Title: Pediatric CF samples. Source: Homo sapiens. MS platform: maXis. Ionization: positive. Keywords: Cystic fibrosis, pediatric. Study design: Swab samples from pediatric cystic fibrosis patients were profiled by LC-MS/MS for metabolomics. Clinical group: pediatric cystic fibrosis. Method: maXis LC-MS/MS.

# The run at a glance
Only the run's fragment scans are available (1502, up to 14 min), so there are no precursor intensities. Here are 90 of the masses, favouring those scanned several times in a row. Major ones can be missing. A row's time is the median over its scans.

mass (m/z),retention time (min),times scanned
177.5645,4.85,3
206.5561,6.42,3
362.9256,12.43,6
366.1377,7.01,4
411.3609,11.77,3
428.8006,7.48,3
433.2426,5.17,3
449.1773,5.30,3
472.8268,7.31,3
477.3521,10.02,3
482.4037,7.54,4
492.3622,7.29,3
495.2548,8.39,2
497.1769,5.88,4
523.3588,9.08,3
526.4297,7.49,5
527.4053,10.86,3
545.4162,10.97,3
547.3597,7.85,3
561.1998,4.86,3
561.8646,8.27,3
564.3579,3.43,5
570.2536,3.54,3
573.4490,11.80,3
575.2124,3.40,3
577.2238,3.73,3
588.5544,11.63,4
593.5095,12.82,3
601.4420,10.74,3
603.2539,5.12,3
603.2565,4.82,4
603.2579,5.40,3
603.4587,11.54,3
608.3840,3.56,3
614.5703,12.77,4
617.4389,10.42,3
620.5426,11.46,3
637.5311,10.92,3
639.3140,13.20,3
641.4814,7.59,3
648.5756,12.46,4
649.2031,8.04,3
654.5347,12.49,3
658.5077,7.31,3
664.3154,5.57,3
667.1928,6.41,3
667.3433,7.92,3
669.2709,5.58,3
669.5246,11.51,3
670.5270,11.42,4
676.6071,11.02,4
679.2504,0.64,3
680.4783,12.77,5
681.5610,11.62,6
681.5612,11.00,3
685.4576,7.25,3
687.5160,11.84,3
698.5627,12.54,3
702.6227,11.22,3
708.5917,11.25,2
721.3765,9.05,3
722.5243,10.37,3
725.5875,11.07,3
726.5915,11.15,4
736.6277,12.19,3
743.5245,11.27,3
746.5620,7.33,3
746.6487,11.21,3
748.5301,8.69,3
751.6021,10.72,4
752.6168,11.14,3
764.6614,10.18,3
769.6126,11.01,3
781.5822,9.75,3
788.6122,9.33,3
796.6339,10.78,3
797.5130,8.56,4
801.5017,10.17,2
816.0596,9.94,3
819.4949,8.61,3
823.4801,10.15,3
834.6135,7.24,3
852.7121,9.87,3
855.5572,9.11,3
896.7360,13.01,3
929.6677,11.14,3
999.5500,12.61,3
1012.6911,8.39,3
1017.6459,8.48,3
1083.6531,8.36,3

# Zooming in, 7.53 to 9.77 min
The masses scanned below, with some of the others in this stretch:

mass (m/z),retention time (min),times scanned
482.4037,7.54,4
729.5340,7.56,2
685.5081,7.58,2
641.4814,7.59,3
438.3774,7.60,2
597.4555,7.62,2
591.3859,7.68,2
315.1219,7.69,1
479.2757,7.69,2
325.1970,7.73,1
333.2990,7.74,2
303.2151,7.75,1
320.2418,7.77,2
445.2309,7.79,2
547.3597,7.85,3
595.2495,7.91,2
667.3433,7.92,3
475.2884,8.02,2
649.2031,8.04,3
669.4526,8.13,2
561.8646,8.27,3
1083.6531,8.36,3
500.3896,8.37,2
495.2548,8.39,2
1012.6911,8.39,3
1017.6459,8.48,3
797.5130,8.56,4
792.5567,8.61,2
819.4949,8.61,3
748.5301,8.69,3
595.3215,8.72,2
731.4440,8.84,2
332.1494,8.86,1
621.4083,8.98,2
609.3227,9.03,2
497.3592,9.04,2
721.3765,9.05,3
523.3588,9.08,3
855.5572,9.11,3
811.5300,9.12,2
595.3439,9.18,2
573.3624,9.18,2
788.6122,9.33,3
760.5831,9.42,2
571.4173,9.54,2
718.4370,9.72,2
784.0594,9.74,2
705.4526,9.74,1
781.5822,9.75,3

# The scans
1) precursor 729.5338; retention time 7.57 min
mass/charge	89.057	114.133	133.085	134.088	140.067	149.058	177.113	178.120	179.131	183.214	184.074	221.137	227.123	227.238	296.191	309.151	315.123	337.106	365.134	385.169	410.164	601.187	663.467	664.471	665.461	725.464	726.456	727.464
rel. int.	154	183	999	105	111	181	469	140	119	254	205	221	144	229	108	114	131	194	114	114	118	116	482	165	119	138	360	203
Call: Tentative composition C37H77O13+.

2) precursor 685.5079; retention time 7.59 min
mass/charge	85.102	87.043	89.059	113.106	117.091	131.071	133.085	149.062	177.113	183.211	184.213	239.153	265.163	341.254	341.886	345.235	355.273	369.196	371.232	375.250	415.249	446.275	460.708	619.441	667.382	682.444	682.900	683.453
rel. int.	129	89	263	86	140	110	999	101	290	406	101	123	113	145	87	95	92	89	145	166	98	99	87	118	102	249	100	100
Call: Tentative composition C35H73O12+. Class: Organooxygen compounds.
Annotated peaks:
  85.102 C6H13+
  89.059 C4H9O2+
  117.091 C6H13O2+
  133.085 C6H13O3+
  183.211 C13H27+
  265.163 C12H25O6+
  619.441 C33H63O10+
Structure candidates for C35H72O12 [M+H]+, most likely first:
  CCCCCCCCCCCCCOCCOCCOCCOCCOCCOCCOCCOCCOCCOCCOCCO, p=0.10
  CC(C)CCCCCCCCCCOCCOCCOCCOCCOCCOCCOCCOCCOCCOCCOCCO, p=0.04
  not listed, p=0.86

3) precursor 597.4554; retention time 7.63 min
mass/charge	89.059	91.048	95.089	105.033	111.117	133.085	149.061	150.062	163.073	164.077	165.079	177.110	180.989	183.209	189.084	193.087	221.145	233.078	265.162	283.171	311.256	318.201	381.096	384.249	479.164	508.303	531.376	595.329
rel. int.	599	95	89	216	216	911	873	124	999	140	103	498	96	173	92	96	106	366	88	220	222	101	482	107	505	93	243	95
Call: Tentative composition C31H65O10+. A better scan would help confirm this. Much of the strong signal is not assigned to this ion.

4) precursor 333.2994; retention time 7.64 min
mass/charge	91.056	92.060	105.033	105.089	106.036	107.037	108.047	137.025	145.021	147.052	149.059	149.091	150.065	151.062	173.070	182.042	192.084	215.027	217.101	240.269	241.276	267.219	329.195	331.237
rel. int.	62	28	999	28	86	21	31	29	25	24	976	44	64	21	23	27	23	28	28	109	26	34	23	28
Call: Tentative composition C19H41O4+. A better scan would help confirm this.

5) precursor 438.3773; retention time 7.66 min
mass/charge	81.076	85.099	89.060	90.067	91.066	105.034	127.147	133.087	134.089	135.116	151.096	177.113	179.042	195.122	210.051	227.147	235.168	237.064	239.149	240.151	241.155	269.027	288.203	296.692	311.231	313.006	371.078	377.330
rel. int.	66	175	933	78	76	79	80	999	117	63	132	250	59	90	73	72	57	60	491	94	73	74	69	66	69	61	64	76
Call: C23H52NO6+; most likely C23H48O6 as [M+NH4]+. No structure assigned.
Annotated peaks:
  105.034 C7H5O+
  127.147 C9H19+
  135.116 C10H15+
  151.096 C6H15O4+
  195.122 C8H19O5+
  235.168 C15H23O2+
  239.149 C10H23O6+
Structure candidates for C23H48O6 [M+NH4]+, most likely first:
  2-[2-[2-[2-(2-tridecoxyethoxy)ethoxy]ethoxy]ethoxy]ethanol, CCCCCCCCCCCCCOCCOCCOCCOCCOCCO, p=0.38
  not listed, p=0.62

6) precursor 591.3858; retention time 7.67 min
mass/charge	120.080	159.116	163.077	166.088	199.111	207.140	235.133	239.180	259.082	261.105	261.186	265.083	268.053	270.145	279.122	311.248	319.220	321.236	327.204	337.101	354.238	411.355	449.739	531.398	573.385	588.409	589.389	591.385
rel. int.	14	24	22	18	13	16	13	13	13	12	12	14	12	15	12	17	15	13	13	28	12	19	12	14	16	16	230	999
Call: By mass alone: 159.116 C12H15+, 120.080 C8H10N+.

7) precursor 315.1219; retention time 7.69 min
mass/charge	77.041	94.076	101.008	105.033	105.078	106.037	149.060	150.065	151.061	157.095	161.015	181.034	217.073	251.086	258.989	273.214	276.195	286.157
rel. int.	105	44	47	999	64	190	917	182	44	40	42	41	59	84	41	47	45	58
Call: Tentatively Diethylene glycol dibenzoate, O=C(OCCOCCOC(=O)c1ccccc1)c1ccccc1 (C18H18O5, [M+H]+). Class: Benzene and substituted derivatives. A better scan would help confirm this.
Annotated peaks:
  105.033 C7H5O+
  149.060 C9H9O2+
Structure candidates for C18H18O5 [M+H]+, most likely first:
  Diethylene glycol dibenzoate, O=C(OCCOCCOC(=O)c1ccccc1)c1ccccc1, p=0.68
  not listed, p=0.32

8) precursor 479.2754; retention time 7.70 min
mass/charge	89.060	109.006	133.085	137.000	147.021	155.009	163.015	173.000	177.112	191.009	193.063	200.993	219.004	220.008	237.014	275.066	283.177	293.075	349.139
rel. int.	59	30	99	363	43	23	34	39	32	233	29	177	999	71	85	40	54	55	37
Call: By mass alone: 133.085 C6H13O3+, 89.060 C4H9O2+.

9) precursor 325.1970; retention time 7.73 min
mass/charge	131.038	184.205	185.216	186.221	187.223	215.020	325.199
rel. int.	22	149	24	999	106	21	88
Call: Ion formula C16H30NaO5+; adduct and structure open. This ion alone may not settle the call. Much of the strong signal is not assigned to this ion.

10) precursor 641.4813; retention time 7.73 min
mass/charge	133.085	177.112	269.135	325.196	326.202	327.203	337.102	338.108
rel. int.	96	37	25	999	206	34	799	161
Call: Ion formula C33H69O11+; adduct and structure open. A better scan would help confirm this.

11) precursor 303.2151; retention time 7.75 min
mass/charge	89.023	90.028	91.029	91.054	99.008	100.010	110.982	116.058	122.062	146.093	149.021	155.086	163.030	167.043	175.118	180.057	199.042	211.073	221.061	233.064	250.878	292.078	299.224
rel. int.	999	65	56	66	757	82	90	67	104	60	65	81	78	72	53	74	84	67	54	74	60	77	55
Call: Tentative composition C16H31O5+.
Annotated peaks:
  89.023 C3H5O3+
  91.054 C7H7+
  99.008 C4H3O3+

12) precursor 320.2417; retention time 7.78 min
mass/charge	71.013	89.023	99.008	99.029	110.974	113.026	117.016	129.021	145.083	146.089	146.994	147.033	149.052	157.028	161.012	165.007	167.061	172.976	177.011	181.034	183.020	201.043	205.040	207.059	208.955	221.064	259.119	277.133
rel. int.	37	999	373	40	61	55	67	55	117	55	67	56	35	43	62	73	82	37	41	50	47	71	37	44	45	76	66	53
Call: Tentative composition C16H34NO5+.
Annotated peaks:
  89.023 C3H5O3+
  99.008 C4H3O3+

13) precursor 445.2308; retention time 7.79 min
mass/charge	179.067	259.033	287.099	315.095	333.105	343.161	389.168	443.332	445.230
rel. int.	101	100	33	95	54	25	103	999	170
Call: Tentative composition C20H39NaO7P+. Much of the strong signal is not assigned to this ion.

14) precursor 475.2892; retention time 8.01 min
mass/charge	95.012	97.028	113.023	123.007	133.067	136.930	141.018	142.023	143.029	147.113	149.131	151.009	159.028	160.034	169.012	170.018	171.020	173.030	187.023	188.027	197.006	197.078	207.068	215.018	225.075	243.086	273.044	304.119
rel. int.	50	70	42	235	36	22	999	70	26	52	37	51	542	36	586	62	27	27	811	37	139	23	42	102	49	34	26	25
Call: Ion formula C24H43O9+; adduct and structure open. Class: Carboxylic acids and derivatives.
Annotated peaks:
  95.012 C5H3O2+
  97.028 C5H5O2+
  113.023 C5H5O3+
  141.018 C6H5O4+
  159.028 C6H7O5+
  169.012 C7H5O5+
  187.023 C7H7O6+
  197.006 C8H5O6+
  215.018 C8H7O7+
  225.075 C11H13O5+

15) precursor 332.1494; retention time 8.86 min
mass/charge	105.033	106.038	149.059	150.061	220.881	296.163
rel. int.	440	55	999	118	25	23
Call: C18H18O5, seen as [M+NH4]+; assigned to Diethylene glycol dibenzoate, O=C(OCCOCCOC(=O)c1ccccc1)c1ccccc1. Class: Benzene and substituted derivatives.
Annotated peaks:
  105.033 C7H5O+ benzoyl
  149.059 C9H9O2+ (piece *CCOC(=O)c1ccccc1)
Structure candidates for C18H18O5 [M+NH4]+, most likely first:
  Diethylene glycol dibenzoate, O=C(OCCOCCOC(=O)c1ccccc1)c1ccccc1, p=0.97
  not listed, p=0.03

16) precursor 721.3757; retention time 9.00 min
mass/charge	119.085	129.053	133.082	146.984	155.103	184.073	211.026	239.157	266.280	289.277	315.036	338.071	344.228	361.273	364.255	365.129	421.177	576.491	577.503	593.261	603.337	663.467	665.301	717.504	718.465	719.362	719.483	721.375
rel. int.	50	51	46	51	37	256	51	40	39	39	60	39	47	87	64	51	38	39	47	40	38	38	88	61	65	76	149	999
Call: By mass alone: 119.085 C9H11+.

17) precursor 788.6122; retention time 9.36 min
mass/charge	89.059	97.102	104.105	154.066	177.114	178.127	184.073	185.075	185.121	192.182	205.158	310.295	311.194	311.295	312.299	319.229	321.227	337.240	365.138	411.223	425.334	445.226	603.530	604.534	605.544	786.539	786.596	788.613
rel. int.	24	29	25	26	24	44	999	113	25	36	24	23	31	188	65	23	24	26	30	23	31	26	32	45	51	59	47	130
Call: Level 3: PC 36:1 | C44H86NO8P | [M+H]+. Sum composition; the individual chains are not resolved.
Annotated peaks:
  184.073 C5H15NO4P+
  788.613 C44H87NO8P+ precursor

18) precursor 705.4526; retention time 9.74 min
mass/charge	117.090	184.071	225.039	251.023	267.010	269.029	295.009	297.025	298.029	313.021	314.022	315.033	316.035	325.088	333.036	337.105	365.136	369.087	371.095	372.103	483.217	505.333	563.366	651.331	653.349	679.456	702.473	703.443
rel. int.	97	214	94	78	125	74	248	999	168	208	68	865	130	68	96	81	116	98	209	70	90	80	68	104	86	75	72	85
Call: Candidate ion formulas, none certain: C38H66NaO10+ 0.25.

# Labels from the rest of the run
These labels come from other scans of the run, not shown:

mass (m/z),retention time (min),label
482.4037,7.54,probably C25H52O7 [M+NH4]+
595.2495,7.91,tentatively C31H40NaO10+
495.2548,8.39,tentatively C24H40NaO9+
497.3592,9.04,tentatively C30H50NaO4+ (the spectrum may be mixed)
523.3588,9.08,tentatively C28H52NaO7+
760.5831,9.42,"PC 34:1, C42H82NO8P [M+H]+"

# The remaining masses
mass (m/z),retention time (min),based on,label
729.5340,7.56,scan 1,tentatively C37H77O13+
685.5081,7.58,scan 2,tentatively C35H73O12+
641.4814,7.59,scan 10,probably C33H69O11+
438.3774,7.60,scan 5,probably C23H48O6 [M+NH4]+
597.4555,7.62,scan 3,tentatively C31H65O10+ (the spectrum may be mixed)
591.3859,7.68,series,"likely an ethoxylated polymer, in a series 44.026 Da apart in neutral mass"
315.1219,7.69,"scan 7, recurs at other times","tentatively Diethylene glycol dibenzoate, C18H18O5 [M+H]+, usually a lab contaminant (perhaps background, or a peak's tail)"
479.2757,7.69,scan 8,no label
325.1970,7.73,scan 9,probably C16H30NaO5+ (the spectrum may be mixed)
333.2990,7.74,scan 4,tentatively C19H41O4+
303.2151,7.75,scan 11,tentatively C16H31O5+
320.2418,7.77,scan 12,tentatively C16H34NO5+
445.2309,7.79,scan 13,tentatively C20H39NaO7P+ (the spectrum may be mixed)
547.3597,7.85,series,"likely an ethoxylated polymer, in a series 44.026 Da apart in neutral mass"
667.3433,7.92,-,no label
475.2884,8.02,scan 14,C24H43O9+
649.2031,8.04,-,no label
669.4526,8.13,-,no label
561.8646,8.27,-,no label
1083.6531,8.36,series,"likely an ethoxylated polymer, in a series 44.026 Da apart in neutral mass"
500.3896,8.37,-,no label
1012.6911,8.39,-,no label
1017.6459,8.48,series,"likely an ethoxylated polymer, in a series 44.026 Da apart in neutral mass"
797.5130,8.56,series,"likely an ethoxylated polymer, in a series 44.026 Da apart in neutral mass"
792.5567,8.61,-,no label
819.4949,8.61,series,"likely an ethoxylated polymer, in a series 44.026 Da apart in neutral mass"
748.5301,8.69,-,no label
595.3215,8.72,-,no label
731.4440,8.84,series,"likely an ethoxylated polymer, in a series 44.026 Da apart in neutral mass"
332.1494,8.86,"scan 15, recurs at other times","Diethylene glycol dibenzoate, C18H18O5 [M+NH4]+, usually a lab contaminant (perhaps background, or a peak's tail)"
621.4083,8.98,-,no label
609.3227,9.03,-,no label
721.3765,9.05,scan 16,no label
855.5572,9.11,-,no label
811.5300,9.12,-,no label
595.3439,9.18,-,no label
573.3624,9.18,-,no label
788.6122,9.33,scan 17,"PC 36:1, C44H86NO8P [M+H]+"
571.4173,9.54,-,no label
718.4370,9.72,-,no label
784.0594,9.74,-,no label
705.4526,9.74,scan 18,no label
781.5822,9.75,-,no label